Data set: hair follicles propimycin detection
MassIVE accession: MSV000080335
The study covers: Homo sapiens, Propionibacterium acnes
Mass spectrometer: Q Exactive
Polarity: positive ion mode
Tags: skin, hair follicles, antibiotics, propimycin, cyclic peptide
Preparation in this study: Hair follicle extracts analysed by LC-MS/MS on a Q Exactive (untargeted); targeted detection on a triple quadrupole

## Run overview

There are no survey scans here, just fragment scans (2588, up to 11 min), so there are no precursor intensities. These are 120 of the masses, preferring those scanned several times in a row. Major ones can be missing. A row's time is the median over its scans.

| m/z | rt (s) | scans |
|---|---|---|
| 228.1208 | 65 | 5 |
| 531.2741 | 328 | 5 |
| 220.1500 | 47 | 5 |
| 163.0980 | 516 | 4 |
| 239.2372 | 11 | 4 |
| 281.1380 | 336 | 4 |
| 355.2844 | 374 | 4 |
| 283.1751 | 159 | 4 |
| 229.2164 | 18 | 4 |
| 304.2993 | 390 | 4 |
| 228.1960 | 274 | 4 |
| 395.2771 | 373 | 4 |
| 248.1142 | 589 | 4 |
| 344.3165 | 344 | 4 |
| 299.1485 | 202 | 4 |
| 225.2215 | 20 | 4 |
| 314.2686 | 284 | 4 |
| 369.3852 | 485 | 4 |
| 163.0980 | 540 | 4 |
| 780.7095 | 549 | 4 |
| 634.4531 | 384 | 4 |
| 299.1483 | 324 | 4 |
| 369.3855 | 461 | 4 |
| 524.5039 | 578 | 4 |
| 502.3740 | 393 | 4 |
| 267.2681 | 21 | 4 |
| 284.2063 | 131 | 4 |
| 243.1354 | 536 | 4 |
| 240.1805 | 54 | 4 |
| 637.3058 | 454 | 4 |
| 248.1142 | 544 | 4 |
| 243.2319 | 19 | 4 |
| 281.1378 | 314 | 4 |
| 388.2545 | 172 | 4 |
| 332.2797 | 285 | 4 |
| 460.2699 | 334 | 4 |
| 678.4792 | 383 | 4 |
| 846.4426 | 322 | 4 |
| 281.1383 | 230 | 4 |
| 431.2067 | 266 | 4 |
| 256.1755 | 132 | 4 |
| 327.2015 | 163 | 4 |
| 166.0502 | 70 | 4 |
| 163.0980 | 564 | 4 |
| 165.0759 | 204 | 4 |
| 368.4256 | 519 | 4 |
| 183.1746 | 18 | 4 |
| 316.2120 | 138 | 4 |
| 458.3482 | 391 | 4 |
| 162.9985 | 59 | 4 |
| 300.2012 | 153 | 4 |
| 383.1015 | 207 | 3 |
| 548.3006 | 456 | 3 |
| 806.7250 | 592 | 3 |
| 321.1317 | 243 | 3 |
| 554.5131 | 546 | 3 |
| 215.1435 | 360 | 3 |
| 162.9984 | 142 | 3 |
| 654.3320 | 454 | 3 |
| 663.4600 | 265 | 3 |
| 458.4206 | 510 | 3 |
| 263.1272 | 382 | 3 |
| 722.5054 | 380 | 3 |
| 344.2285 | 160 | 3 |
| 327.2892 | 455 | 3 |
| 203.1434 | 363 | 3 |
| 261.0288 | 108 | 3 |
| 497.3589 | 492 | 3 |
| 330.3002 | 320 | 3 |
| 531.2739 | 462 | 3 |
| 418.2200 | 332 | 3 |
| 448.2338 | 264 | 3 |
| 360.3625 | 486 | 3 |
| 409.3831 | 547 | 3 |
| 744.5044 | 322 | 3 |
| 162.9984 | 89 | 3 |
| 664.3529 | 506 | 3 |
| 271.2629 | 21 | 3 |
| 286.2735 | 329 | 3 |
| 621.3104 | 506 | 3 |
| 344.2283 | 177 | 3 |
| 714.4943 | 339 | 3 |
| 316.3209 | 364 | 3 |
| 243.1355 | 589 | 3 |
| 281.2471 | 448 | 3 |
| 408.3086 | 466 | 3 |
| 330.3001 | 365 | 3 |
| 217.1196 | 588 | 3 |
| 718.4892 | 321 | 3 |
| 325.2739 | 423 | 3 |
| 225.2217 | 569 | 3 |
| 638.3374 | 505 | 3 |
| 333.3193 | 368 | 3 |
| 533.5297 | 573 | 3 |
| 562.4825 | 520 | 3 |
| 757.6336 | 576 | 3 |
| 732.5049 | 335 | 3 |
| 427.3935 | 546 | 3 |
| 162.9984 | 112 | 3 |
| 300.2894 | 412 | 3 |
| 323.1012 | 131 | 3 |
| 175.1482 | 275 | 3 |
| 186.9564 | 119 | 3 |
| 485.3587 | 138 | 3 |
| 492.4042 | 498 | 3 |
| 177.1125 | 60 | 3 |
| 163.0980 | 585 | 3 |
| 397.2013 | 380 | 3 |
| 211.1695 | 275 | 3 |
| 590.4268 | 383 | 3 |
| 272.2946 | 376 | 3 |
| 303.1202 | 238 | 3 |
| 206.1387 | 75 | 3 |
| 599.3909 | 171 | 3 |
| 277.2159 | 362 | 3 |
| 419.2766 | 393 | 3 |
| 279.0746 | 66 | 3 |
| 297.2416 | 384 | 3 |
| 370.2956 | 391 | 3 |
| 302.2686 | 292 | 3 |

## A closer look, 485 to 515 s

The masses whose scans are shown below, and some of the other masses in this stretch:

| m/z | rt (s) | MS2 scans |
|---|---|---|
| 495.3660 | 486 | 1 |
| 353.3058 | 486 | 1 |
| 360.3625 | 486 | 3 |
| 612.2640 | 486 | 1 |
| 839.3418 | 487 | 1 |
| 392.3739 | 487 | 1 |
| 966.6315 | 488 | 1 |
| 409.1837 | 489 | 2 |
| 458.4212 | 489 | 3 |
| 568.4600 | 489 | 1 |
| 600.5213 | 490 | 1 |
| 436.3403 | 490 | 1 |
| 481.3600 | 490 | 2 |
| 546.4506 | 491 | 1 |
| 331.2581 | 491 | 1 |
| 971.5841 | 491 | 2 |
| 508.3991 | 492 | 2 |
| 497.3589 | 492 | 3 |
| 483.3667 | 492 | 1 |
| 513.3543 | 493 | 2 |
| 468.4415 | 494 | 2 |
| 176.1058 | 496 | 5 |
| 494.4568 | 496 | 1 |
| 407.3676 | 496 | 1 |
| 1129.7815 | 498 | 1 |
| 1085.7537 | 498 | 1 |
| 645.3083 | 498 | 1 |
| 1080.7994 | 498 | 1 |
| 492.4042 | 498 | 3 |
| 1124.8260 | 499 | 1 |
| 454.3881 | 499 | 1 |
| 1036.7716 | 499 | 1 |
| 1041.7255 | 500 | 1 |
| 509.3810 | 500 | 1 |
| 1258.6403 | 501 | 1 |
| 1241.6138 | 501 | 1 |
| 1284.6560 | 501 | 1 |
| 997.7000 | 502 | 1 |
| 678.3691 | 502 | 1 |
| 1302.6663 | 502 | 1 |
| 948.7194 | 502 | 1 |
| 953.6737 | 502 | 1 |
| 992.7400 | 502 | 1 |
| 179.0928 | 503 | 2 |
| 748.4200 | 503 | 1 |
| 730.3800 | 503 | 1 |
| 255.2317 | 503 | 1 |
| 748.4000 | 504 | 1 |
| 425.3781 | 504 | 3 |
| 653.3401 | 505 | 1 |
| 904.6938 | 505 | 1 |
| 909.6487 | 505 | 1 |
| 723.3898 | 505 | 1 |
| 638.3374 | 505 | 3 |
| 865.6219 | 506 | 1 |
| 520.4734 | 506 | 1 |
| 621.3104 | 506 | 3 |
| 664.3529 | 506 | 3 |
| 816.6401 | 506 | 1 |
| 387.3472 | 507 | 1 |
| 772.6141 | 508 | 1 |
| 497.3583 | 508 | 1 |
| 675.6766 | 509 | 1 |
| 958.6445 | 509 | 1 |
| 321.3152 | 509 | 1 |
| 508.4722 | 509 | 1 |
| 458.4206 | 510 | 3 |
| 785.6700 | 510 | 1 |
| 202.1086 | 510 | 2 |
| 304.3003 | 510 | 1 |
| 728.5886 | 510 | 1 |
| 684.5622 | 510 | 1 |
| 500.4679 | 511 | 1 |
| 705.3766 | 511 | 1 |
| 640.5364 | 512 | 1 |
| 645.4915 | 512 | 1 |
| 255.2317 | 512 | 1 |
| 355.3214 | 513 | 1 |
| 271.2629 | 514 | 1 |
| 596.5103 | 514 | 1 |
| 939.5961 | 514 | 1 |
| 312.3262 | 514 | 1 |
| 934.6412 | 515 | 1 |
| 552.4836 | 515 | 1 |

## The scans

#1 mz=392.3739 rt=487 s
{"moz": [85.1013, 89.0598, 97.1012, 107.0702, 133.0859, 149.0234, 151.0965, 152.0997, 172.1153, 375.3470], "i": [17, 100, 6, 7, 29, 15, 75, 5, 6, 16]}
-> Likely 2-[2-(2-hexadecoxyethoxy)ethoxy]ethanol, CCCCCCCCCCCCCCCCOCCOCCOCCO or a close isomer (C22H46O4, [M+NH4]+). Estimated probability 0.70.
Peak assignments: 375.3470 = C22H47O4+ (loss of NH3); 151.0965 = C6H15O4+; 107.0702 = C4H11O3+; 97.1012 = C7H13+; 85.1013 = C6H13+

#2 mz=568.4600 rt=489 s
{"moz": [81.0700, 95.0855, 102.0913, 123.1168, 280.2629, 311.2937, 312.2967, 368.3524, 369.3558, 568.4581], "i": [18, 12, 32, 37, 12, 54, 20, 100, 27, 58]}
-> Likely formula C33H61NO6 ([M+H]+, ion C33H62NO6+). Estimated probability 0.84.
Possible structures for C33H61NO6 [M+H]+ (probability): CCCCCCCCCCCCCCCCCC(=O)OCCN1C(C)(C)CC(OC(=O)CCC(=O)O)CC1(C)C (in silico): 0.22; something else: 0.78
Peak assignments: 568.4581 = precursor; 368.3524 = C23H46NO2+; 311.2937 = C20H39O2+; 280.2629 = C18H34NO+; 102.0913 = C5H12NO+; 95.0855 = C7H11+; 81.0700 = C6H9+

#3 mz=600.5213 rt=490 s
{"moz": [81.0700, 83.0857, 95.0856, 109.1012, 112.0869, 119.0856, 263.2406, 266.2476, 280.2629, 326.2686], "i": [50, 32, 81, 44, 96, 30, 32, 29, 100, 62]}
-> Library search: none. No confident formula. Small ions: 119.0856 C9H11+, 112.0869 C5H10N3+, 109.1012 C8H13+, 95.0856 C7H11+, 83.0857 C6H11+, 81.0700 C6H9+.

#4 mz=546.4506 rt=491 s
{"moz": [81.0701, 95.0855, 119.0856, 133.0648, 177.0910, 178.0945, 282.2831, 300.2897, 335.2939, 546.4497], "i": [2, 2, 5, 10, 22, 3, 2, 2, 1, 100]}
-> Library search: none. Ranked ion formulas (unconfirmed): C34H60NO4+, score 0.59. Under C34H60NO4+: fragments: 335.2939 C22H39O2+, 300.2897 C18H38NO2+, 177.0910 C11H13O2+, 133.0648 C9H9O+, 119.0856 C9H11+, 95.0855 C7H11+, 81.0701 C6H9+.

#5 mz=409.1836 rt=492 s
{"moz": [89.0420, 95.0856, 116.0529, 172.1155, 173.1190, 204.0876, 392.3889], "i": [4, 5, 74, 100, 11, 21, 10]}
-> Tentative composition C19H30NaO8+. This spectrum alone may not be enough to confirm it. Some main peaks are unassigned, so the spectrum may be mixed.

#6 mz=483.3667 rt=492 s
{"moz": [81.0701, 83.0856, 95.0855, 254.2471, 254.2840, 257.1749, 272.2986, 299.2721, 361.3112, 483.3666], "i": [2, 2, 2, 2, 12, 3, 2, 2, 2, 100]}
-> Tentative composition C26H52NaO6+. This ion alone may not settle the call.

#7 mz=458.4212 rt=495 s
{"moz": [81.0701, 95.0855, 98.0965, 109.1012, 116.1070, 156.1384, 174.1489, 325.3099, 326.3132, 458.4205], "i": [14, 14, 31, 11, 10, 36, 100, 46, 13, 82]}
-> Composition C27H56NO4+; not identified further. Estimated probability 0.97. Class: Fatty Acyls.
Peak assignments: 458.4205 = precursor; 325.3099 = C21H41O2+ (loss of C6H15NO2); 174.1489 = C9H20NO2+; 156.1384 = C9H18NO+; 116.1070 = C6H14NO+; 109.1012 = C8H13+; 98.0965 = C6H12N+; 95.0855 = C7H11+; 81.0701 = C6H9+

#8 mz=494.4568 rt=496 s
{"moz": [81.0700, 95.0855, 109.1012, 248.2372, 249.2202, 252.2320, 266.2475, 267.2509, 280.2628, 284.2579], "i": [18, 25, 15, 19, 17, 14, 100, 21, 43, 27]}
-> Likely formula C31H61NO4 ([M+H-H2O]+, ion C31H60NO3+). Estimated probability 0.77.
Peak assignments: 284.2579 = C17H34NO2+; 280.2628 = C18H34NO+; 266.2475 = C17H32NO+; 252.2320 = C16H30NO+; 249.2202 = C17H29O+; 248.2372 = C17H30N+; 109.1012 = C8H13+; 95.0855 = C7H11+; 81.0700 = C6H9+

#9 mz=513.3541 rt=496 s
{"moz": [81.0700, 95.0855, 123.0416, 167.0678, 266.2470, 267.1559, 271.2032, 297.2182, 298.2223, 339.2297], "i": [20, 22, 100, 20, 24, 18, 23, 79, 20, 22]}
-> Tentative composition C30H50NaO5+. Estimated probability 0.65.
Peak assignments: 339.2297 = C21H32NaO2+ (loss of C9H18O3); 297.2182 = C19H30NaO+; 271.2032 = C17H28NaO+; 267.1559 = C13H24NaO4+; 167.0678 = C7H12NaO3+; 123.0416 = C5H8NaO2+; 95.0855 = C7H11+; 81.0700 = C6H9+

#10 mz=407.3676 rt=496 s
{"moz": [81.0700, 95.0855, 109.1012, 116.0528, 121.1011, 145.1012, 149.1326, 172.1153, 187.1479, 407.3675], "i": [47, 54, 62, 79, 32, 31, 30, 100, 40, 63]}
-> Composition C30H47+; not identified further. Estimated probability 0.97.
Peak assignments: 407.3675 = precursor; 187.1479 = C14H19+; 149.1326 = C11H17+; 145.1012 = C11H13+; 109.1012 = C8H13+; 95.0855 = C7H11+; 81.0700 = C6H9+

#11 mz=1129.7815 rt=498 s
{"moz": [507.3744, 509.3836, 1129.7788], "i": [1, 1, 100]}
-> Likely formula C56H114O20 ([M+Na]+, ion C56H114NaO20+). This ion alone may not settle the call. Estimated probability 0.73.

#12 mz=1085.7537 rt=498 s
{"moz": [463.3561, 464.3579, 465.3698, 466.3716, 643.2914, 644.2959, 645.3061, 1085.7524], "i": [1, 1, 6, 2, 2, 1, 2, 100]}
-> Likely formula C54H110O19 ([M+Na]+, ion C54H110NaO19+). Estimated probability 0.82. Class: Organooxygen compounds. This ion alone may not settle the call.

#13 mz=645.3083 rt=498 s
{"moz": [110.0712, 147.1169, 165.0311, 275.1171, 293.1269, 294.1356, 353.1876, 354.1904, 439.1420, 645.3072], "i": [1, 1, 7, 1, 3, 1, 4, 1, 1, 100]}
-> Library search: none. No confident formula. Small ions: 147.1169 C11H15+, 110.0712 C5H8N3+.

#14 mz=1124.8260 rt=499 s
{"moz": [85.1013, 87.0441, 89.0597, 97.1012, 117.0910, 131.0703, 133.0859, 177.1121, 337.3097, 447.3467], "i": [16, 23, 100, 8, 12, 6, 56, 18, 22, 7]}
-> Elutes with scan 11, and together they fit one molecule, C56H114O20, as [M+Na]+ there and [M+NH4]+ here. [M+NH4]+ of C56H114O20; a weak lead is CCCCCCCCCCCCCCCCCCOCCOCCOCCOCCOCCOCCOCCOCCOCCOCCOCCOCCOCCOCCOCCOCCOCCOCCOCCO or something close to it. Estimated probability 0.51.
Possible structures for C56H114O20 [M+NH4]+ (probability): CCCCCCCCCCCCCCCCCCOCCOCCOCCOCCOCCOCCOCCOCCOCCOCCOCCOCCOCCOCCOCCOCCOCCOCCOCCO: 0.41; something else: 0.59
Peak assignments: 447.3467 = C28H47O4+; 337.3097 = C22H41O2+; 177.1121 = C8H17O4+; 133.0859 = C6H13O3+; 131.0703 = C6H11O3+; 117.0910 = C6H13O2+; 97.1012 = C7H13+; 89.0597 = C4H9O2+; 87.0441 = C4H7O2+; 85.1013 = C6H13+

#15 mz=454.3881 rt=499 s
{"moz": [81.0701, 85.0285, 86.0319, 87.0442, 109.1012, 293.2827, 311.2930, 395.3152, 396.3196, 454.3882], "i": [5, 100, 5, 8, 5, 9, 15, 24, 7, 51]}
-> Composition C27H52NO4+; not identified further. Estimated probability 1.00. Class: Fatty Acyls.
Peak assignments: 454.3882 = precursor; 395.3152 = C24H43O4+ (loss of C3H9N); 311.2930 = C20H39O2+ (loss of C7H13NO2); 293.2827 = C20H37O+ (loss of C7H15NO3); 109.1012 = C8H13+; 87.0442 = C4H7O2+; 85.0285 = C4H5O2+; 81.0701 = C6H9+

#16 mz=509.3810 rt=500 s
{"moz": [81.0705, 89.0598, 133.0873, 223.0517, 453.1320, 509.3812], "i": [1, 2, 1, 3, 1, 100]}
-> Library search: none. Ranked ion formulas (unconfirmed): C28H54NaO6+, score 0.14. Small ions: 89.0598 C4H9O2+, 81.0705 C6H9+. Commonly read as 89.0598 (polyethylene glycol unit), though other structures fit.

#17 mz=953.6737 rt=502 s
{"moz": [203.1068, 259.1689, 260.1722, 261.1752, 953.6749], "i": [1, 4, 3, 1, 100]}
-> Likely formula C48H98O16 ([M+Na]+, ion C48H98NaO16+). This ion alone may not settle the call. Estimated probability 0.83.
Peak assignments: 953.6749 = precursor; 259.1689 = C17H23O2+; 203.1068 = C13H15O2+

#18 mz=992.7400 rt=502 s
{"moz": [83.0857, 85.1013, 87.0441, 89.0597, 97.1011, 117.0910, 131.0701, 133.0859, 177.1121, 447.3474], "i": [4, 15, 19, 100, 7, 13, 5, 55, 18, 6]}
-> [M+NH4]+ of C50H102O17; a weak lead is CCCCCCCCCCCCCCCCCCOCCOCCOCCOCCOCCOCCOCCOCCOCCOCCOCCOCCOCCOCCOCCOCCO or something close to it. Estimated probability 0.53.
Peak assignments: 447.3474 = C28H47O4+; 177.1121 = C8H17O4+; 133.0859 = C6H13O3+; 131.0701 = C6H11O3+; 117.0910 = C6H13O2+; 97.1011 = C7H13+; 89.0597 = C4H9O2+; 87.0441 = C4H7O2+; 85.1013 = C6H13+; 83.0857 = C6H11+

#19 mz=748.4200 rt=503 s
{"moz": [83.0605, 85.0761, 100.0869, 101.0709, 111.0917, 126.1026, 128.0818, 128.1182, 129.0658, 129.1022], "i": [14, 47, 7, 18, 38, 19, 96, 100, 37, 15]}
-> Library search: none. No confident formula. Small ions: 129.1022 C6H13N2O+, 129.0658 C5H9N2O2+, 128.1182 C6H14N3+, 128.0818 C5H10N3O+, 126.1026 C6H12N3+, 111.0917 C6H11N2+, 101.0709 C4H9N2O+, 100.0869 C4H10N3+, 85.0761 C4H9N2+, 83.0605 C4H7N2+.

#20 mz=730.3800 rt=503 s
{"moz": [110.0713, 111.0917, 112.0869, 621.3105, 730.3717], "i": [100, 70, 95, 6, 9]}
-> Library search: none. No confident formula. Small ions: 112.0869 C5H10N3+, 111.0917 C6H11N2+, 110.0713 C5H8N3+. Commonly read as 110.0713 (histidine immonium), though other structures fit.

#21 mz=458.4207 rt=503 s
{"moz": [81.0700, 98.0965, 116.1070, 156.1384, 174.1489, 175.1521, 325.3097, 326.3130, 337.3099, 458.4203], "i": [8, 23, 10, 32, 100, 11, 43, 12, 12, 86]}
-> Composition C27H56NO4+; not identified further. Estimated probability 0.99. Class: Fatty Acyls.
Peak assignments: 458.4203 = precursor; 325.3097 = C21H41O2+ (loss of C6H15NO2); 174.1489 = C9H20NO2+; 156.1384 = C9H18NO+; 116.1070 = C6H14NO+; 98.0965 = C6H12N+; 81.0700 = C6H9+

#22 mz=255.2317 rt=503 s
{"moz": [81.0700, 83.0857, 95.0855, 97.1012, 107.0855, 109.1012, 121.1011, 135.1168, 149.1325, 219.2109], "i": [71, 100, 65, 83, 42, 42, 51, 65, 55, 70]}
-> Composition C16H31O2+; not identified further. Estimated probability 1.00. Class: Fatty Acyls.
Peak assignments: 219.2109 = C16H27+ (loss of 2 H2O); 109.1012 = C8H13+ (loss of C8H18O2); 107.0855 = C8H11+; 97.1012 = C7H13+ (loss of C9H18O2); 95.0855 = C7H11+ (loss of C9H20O2); 83.0857 = C6H11+ (loss of C10H20O2); 81.0700 = C6H9+ (loss of C10H22O2)

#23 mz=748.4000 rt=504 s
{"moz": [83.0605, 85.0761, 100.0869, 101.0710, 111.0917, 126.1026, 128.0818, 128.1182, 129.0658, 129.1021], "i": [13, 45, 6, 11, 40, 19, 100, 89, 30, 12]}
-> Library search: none. No confident formula. Small ions: 129.0658 C5H9N2O2+, 128.1182 C6H14N3+, 128.0818 C5H10N3O+, 126.1026 C6H12N3+, 111.0917 C6H11N2+, 101.0710 C4H9N2O+, 100.0869 C4H10N3+, 85.0761 C4H9N2+, 83.0605 C4H7N2+.

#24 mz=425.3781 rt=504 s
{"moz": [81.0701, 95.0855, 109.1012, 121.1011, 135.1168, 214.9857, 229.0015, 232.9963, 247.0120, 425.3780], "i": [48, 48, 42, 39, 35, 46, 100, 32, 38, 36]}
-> Tentative composition C30H49O+. Estimated probability 0.82.
Peak assignments: 425.3780 = precursor; 109.1012 = C8H13+; 95.0855 = C7H11+; 81.0701 = C6H9+

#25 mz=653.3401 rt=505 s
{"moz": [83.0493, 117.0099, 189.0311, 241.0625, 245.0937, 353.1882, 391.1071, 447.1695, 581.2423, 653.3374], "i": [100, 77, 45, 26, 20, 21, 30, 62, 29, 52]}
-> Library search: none. No confident formula. Small ions: 83.0493 C5H7O+.

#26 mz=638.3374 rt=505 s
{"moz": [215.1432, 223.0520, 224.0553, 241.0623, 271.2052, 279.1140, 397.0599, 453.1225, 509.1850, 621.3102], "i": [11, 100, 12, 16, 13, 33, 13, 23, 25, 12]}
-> Tentatively CC(C)(C)c1ccc(OP2OCC3(CO2)COP(=O)(Oc2ccc(C(C)(C)C)cc2C(C)(C)C)OC3)c(C(C)(C)C)c1 (C33H50O7P2, [M+NH4]+). Estimated probability 0.54.
Possible structures for C33H50O7P2 [M+NH4]+ (probability): CC(C)(C)c1ccc(OP2OCC3(CO2)COP(=O)(Oc2ccc(C(C)(C)C)cc2C(C)(C)C)OC3)c(C(C)(C)C)c1: 0.54; something else: 0.46
Peak assignments: 621.3102 = C33H51O7P2+ (loss of NH3); 509.1850 = C25H35O7P2+ (loss of C8H19N); 453.1225 = C21H27O7P2+ (loss of C12H27N); 397.0599 = C17H19O7P2+; 279.1140 = C15H20O3P+; 271.2052 = C19H27O+; 241.0623 = C11H14O4P+; 223.0520 = C11H12O3P+; 215.1432 = C15H19O+

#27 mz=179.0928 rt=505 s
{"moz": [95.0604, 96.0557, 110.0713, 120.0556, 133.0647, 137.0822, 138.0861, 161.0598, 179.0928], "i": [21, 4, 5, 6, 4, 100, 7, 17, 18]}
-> Likely formula C8H10N4O ([M+H]+, ion C8H11N4O+). Estimated probability 0.81.
Peak assignments: 179.0928 = precursor; 137.0822 = C6H9N4+ (loss of C2H2O); 120.0556 = C6H6N3+ (loss of C2H5NO); 110.0713 = C5H8N3+ (loss of C3H3NO); 96.0557 = C4H6N3+ (loss of C4H5NO); 95.0604 = C5H7N2+ (loss of C3H4N2O)

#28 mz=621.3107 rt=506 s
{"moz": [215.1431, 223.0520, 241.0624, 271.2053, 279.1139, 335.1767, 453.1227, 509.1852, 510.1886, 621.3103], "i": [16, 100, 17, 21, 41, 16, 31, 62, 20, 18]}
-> Elutes with scan 26, and together they fit one molecule, C33H50O7P2, as [M+NH4]+ there and [M+H]+ here. So this ion is probably C33H51O7P2+.
Peak assignments: 621.3103 = precursor; 509.1852 = C25H35O7P2+ (loss of C8H16); 453.1227 = C21H27O7P2+ (loss of C12H24); 335.1767 = C19H28O3P+; 279.1139 = C15H20O3P+; 271.2053 = C19H27O+; 241.0624 = C11H14O4P+; 223.0520 = C11H12O3P+; 215.1431 = C15H19O+

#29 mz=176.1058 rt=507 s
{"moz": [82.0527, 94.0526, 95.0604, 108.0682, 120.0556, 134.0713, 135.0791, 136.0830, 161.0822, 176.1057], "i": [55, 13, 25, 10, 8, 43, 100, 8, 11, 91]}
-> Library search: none. No confident formula. Small ions: 161.0822 C8H9N4+, 134.0713 C7H8N3+, 120.0556 C6H6N3+.

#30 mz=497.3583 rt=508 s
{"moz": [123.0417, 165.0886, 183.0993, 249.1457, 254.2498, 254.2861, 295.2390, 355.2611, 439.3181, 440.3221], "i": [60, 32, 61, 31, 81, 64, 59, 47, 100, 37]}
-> Likely formula C30H50O4 ([M+Na]+, ion C30H50NaO4+). A better scan would help confirm this. Estimated probability 0.74.
Peak assignments: 439.3181 = C27H44NaO3+ (loss of C3H6O); 355.2611 = C22H36NaO2+ (loss of C8H14O2); 249.1457 = C13H22NaO3+; 183.0993 = C8H16NaO3+; 165.0886 = C8H14NaO2+; 123.0417 = C5H8NaO2+

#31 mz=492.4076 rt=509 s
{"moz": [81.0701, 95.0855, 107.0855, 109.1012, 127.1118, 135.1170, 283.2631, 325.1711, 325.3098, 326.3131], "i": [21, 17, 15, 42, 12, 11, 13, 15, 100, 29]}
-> Likely formula C30H50O4 ([M+NH4]+, ion C30H54NO4+). Estimated probability 0.73. Class: Prenol lipids. A better scan would help confirm this.
Possible structures for C30H50O4 [M+NH4]+ (probability): eichlerianic acid, C=C(C)C1CCC2(C)C(CCC3C(C4(C)CCC(C(C)(C)O)O4)CCC32C)C1(C)CCC(=O)O: 0.28; CC(C)=CCCC(C)=CCCC(C)=CCCC=C(C)CC=CC1(C)CCC(C(C)(C)OO)OO1: 0.04; C=C(C)C(=O)CCC(C)(O)C1CCC2(C)C1C(O)CC1C3(C)CCC(O)C(C)(C)C3CCC12C: 0.04; something else: 0.64
Peak assignments: 325.3098 = C21H41O2+ (loss of C9H13NO2); 283.2631 = C18H35O2+; 127.1118 = C8H15O+; 109.1012 = C8H13+; 107.0855 = C8H11+; 95.0855 = C7H11+; 81.0701 = C6H9+

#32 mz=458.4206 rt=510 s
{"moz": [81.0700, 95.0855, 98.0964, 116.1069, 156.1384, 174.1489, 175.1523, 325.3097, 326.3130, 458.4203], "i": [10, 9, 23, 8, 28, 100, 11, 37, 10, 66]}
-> Likely formula C27H55NO4 ([M+H]+, ion C27H56NO4+). Estimated probability 0.97.
Peak assignments: 458.4203 = precursor; 325.3097 = C21H41O2+ (loss of C6H15NO2); 174.1489 = C9H20NO2+; 156.1384 = C9H18NO+; 116.1069 = C6H14NO+; 98.0964 = C6H12N+; 95.0855 = C7H11+; 81.0700 = C6H9+

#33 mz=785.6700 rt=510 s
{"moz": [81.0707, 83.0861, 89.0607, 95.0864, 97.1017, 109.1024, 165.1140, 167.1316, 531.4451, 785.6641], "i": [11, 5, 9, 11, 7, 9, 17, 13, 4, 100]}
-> Tentative composition C50H89O6+. A better scan would help confirm this.

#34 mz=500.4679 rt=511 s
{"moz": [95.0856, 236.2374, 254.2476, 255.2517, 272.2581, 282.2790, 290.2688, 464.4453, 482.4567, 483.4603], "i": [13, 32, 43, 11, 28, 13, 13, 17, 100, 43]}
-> A weak lead: Cer 30:0;O3, C30H61NO4, [M+H]+. Estimated probability 0.58.
Peak assignments: 482.4567 = C30H60NO3+ (loss of H2O); 464.4453 = C30H58NO2+ (loss of 2 H2O); 290.2688 = C16H36NO3+; 282.2790 = C18H36NO+; 272.2581 = C16H34NO2+; 254.2476 = C16H32NO+; 236.2374 = C16H30N+; 95.0856 = C7H11+

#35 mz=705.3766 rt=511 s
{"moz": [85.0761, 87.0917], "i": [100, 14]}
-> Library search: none. No confident formula. Small ions: 87.0917 C4H11N2+, 85.0761 C4H9N2+.

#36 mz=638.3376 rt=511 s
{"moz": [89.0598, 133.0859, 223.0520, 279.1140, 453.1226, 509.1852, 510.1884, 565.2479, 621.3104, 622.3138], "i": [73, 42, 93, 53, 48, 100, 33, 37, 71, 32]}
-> Tentatively CC(C)(C)c1ccc(OP2OCC3(CO2)COP(=O)(Oc2ccc(C(C)(C)C)cc2C(C)(C)C)OC3)c(C(C)(C)C)c1 (C33H50O7P2, [M+NH4]+). Estimated probability 0.52.
Possible structures for C33H50O7P2 [M+NH4]+ (probability): CC(C)(C)c1ccc(OP2OCC3(CO2)COP(=O)(Oc2ccc(C(C)(C)C)cc2C(C)(C)C)OC3)c(C(C)(C)C)c1: 0.52; something else: 0.48
Peak assignments: 621.3104 = C33H51O7P2+ (loss of NH3); 565.2479 = C29H43O7P2+ (loss of C4H11N); 509.1852 = C25H35O7P2+ (loss of C8H19N); 453.1226 = C21H27O7P2+ (loss of C12H27N); 279.1140 = C15H20O3P+; 223.0520 = C11H12O3P+

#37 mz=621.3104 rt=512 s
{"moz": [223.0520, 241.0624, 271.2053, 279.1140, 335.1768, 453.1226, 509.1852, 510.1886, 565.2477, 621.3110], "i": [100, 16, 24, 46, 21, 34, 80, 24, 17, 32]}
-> Comes out with scan 26, and the two masses fit one molecule, C33H50O7P2, as [M+NH4]+ there and [M+H]+ here. That would make the ion C33H51O7P2+.
Peak assignments: 621.3110 = precursor; 565.2477 = C29H43O7P2+ (loss of C4H8); 509.1852 = C25H35O7P2+ (loss of C8H16); 453.1226 = C21H27O7P2+ (loss of C12H24); 335.1768 = C19H28O3P+; 279.1140 = C15H20O3P+; 271.2053 = C19H27O+; 241.0624 = C11H14O4P+; 223.0520 = C11H12O3P+

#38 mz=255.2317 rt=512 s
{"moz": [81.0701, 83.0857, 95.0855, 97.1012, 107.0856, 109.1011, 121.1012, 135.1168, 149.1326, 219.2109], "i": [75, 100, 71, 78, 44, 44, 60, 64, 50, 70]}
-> Composition C16H31O2+; not identified further. May be an in-source fragment. Estimated probability 1.00.
Peak assignments: 219.2109 = C16H27+ (loss of 2 H2O); 109.1011 = C8H13+ (loss of C8H18O2); 107.0856 = C8H11+; 97.1012 = C7H13+ (loss of C9H18O2); 95.0855 = C7H11+ (loss of C9H20O2); 83.0857 = C6H11+ (loss of C10H20O2); 81.0701 = C6H9+ (loss of C10H22O2)

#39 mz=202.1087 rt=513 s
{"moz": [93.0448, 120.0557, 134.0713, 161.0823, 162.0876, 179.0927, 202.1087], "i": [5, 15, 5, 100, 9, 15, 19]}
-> Composition C10H12N5+; not identified further. Estimated probability 0.99.
Peak assignments: 202.1087 = precursor; 161.0823 = C8H9N4+ (loss of C2H3N); 134.0713 = C7H8N3+ (loss of C3H4N2); 120.0557 = C6H6N3+ (loss of C4H6N2); 93.0448 = C5H5N2+ (loss of C5H7N3)

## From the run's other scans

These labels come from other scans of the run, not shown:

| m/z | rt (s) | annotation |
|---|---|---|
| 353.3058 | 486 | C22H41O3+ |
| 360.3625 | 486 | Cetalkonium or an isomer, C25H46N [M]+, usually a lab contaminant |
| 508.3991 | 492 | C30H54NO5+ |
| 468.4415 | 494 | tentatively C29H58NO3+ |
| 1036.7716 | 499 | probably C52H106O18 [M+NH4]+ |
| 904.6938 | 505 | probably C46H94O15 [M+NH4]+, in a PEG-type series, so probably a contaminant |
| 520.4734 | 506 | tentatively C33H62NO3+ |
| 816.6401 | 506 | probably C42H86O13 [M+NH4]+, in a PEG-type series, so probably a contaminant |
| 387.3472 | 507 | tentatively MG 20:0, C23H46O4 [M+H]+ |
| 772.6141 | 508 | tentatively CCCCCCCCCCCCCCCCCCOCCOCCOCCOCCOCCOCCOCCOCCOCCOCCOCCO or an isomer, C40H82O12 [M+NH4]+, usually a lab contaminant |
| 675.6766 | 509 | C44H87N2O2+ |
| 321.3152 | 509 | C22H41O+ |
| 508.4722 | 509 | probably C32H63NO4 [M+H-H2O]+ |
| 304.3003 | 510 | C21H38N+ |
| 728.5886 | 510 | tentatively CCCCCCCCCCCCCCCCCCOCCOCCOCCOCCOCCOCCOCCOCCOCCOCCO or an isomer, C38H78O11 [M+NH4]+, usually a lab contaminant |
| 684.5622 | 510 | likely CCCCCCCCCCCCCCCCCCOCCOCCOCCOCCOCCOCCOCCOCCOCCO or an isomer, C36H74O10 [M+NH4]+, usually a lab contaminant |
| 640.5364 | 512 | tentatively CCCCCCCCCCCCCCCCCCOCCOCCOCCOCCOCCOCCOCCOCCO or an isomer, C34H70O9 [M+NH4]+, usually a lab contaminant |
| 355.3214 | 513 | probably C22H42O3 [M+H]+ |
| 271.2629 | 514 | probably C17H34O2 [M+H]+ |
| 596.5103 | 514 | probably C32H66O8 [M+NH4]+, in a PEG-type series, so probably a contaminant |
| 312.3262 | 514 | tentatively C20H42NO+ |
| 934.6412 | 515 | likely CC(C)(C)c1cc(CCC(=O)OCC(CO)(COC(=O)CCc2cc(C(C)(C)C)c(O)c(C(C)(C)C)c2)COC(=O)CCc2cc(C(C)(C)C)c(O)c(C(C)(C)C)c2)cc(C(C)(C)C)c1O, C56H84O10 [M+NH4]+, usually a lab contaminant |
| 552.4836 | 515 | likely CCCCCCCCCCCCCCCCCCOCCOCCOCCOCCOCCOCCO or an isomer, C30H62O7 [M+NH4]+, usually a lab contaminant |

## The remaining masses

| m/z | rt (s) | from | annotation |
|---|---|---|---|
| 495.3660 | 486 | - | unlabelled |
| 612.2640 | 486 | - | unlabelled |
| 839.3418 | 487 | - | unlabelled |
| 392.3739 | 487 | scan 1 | likely 2-[2-(2-hexadecoxyethoxy)ethoxy]ethanol or an isomer, C22H46O4 [M+NH4]+, usually a lab contaminant |
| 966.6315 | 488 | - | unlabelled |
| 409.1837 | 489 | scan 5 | tentatively C19H30NaO8+ (the spectrum may be mixed) |
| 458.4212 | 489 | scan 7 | C27H56NO4+ |
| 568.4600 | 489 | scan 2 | probably C33H61NO6 [M+H]+ |
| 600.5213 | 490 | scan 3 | unlabelled |
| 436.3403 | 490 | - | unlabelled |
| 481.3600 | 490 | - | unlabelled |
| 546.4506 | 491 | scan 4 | unlabelled |
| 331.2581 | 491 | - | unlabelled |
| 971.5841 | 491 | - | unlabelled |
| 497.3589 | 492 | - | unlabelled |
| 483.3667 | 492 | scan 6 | tentatively C26H52NaO6+ |
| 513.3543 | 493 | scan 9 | tentatively C30H50NaO5+ |
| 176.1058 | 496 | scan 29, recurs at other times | unlabelled (perhaps background, or a peak's tail) |
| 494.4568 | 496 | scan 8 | probably C31H61NO4 [M+H-H2O]+ |
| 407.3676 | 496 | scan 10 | C30H47+ |
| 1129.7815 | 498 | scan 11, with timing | probably [M+Na]+ of the molecule that gives 1124.8260 (C56H114O20), usually a lab contaminant |
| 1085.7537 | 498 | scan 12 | probably C54H110O19 [M+Na]+, in a PEG-type series, so probably a contaminant |
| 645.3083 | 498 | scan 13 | unlabelled |
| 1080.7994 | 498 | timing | probably [M+NH4]+ of the molecule that gives 1085.7537 (C54H110O19), in a PEG-type series, so probably a contaminant |
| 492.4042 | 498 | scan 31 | probably C30H50O4 [M+NH4]+ |
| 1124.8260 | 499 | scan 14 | tentatively CCCCCCCCCCCCCCCCCCOCCOCCOCCOCCOCCOCCOCCOCCOCCOCCOCCOCCOCCOCCOCCOCCOCCOCCOCCO or an isomer, C56H114O20 [M+NH4]+, usually a lab contaminant |
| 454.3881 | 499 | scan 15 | C27H52NO4+ |
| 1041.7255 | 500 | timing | probably [M+Na]+ of the molecule that gives 1036.7716 (C52H106O18) |
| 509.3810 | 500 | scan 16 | unlabelled |
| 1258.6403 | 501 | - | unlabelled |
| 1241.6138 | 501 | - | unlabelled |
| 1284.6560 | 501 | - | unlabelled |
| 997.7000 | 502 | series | likely an ethoxylated polymer, in a series 44.026 Da apart in neutral mass |
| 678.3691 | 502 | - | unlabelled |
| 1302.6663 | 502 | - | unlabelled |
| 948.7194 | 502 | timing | probably [M+NH4]+ of the molecule that gives 953.6737 (C48H98O16), in a PEG-type series, so probably a contaminant |
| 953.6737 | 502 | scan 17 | probably C48H98O16 [M+Na]+, in a PEG-type series, so probably a contaminant |
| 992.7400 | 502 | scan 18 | tentatively CCCCCCCCCCCCCCCCCCOCCOCCOCCOCCOCCOCCOCCOCCOCCOCCOCCOCCOCCOCCOCCOCCO or an isomer, C50H102O17 [M+NH4]+, usually a lab contaminant |
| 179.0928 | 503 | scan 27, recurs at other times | probably C8H10N4O [M+H]+ (perhaps background, or a peak's tail) |
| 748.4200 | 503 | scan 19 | unlabelled |
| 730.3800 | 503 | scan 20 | unlabelled |
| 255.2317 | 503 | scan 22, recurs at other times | C16H31O2+ (perhaps background, or a peak's tail) |
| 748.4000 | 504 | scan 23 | unlabelled |
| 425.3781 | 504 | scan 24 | tentatively C30H49O+ |
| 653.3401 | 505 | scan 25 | unlabelled |
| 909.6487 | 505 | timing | probably [M+Na]+ of the molecule that gives 904.6938 (C46H94O15), in a PEG-type series, so probably a contaminant |
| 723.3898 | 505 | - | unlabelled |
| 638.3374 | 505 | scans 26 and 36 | tentatively CC(C)(C)c1ccc(OP2OCC3(CO2)COP(=O)(Oc2ccc(C(C)(C)C)cc2C(C)(C)C)OC3)c(C(C)(C)C)c1, C33H50O7P2 [M+NH4]+, usually a lab contaminant |
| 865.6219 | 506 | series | likely an ethoxylated polymer, in a series 44.026 Da apart in neutral mass |
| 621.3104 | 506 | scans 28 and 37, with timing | probably [M+H]+ of the molecule that gives 638.3374 (C33H50O7P2), usually a lab contaminant |
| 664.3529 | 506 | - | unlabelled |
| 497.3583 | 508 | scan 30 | probably C30H50O4 [M+Na]+ |
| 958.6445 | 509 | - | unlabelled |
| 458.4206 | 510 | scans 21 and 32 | probably C27H55NO4 [M+H]+ |
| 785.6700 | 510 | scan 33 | tentatively C50H89O6+ |
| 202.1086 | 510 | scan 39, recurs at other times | C10H12N5+ (perhaps background, or a peak's tail) |
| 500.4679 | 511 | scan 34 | tentatively Cer 30:0;O3, C30H61NO4 [M+H]+ |
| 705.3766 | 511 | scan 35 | unlabelled |
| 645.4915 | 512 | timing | probably [M+Na]+ of the molecule that gives 640.5364 (tentatively CCCCCCCCCCCCCCCCCCOCCOCCOCCOCCOCCOCCOCCOCCO or an isomer), usually a lab contaminant |
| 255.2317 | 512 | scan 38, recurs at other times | C16H31O2+ (perhaps background, or a peak's tail) |
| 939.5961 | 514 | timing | probably [M+Na]+ of the molecule that gives 934.6412 (C56H84O10), usually a lab contaminant |

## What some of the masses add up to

- At 498 s, 2 masses probably come from one molecule, C54H110O19, in a PEG-type series, so probably a contaminant: 1085.7537 [M+Na]+ and 1080.7994 [M+NH4]+.
- At 499 s, 2 masses probably come from one molecule, tentatively CCCCCCCCCCCCCCCCCCOCCOCCOCCOCCOCCOCCOCCOCCOCCOCCOCCOCCOCCOCCOCCOCCOCCOCCOCCO or an isomer (C56H114O20), usually a lab contaminant: 1124.8260 [M+NH4]+ and 1129.7815 [M+Na]+.
- At 499 s, 2 masses probably come from one molecule, C52H106O18: 1036.7716 [M+NH4]+ and 1041.7255 [M+Na]+.
- At 502 s, 2 masses probably come from one molecule, C48H98O16, in a PEG-type series, so probably a contaminant: 953.6737 [M+Na]+ and 948.7194 [M+NH4]+.
- At 505 s, 2 masses probably come from one molecule, C46H94O15, in a PEG-type series, so probably a contaminant: 904.6938 [M+NH4]+ and 909.6487 [M+Na]+.
- At 505 s, 2 masses probably come from one molecule, tentatively CC(C)(C)c1ccc(OP2OCC3(CO2)COP(=O)(Oc2ccc(C(C)(C)C)cc2C(C)(C)C)OC3)c(C(C)(C)C)c1 (C33H50O7P2), usually a lab contaminant: 638.3374 [M+NH4]+ and 621.3104 [M+H]+.
- At 512 s, 2 masses probably come from one molecule, tentatively CCCCCCCCCCCCCCCCCCOCCOCCOCCOCCOCCOCCOCCOCCO or an isomer (C34H70O9), usually a lab contaminant: 640.5364 [M+NH4]+ and 645.4915 [M+Na]+.
- At 515 s, 2 masses probably come from one molecule, likely CC(C)(C)c1cc(CCC(=O)OCC(CO)(COC(=O)CCc2cc(C(C)(C)C)c(O)c(C(C)(C)C)c2)COC(=O)CCc2cc(C(C)(C)C)c(O)c(C(C)(C)C)c2)cc(C(C)(C)C)c1O (C56H84O10), usually a lab contaminant: 934.6412 [M+NH4]+ and 939.5961 [M+Na]+.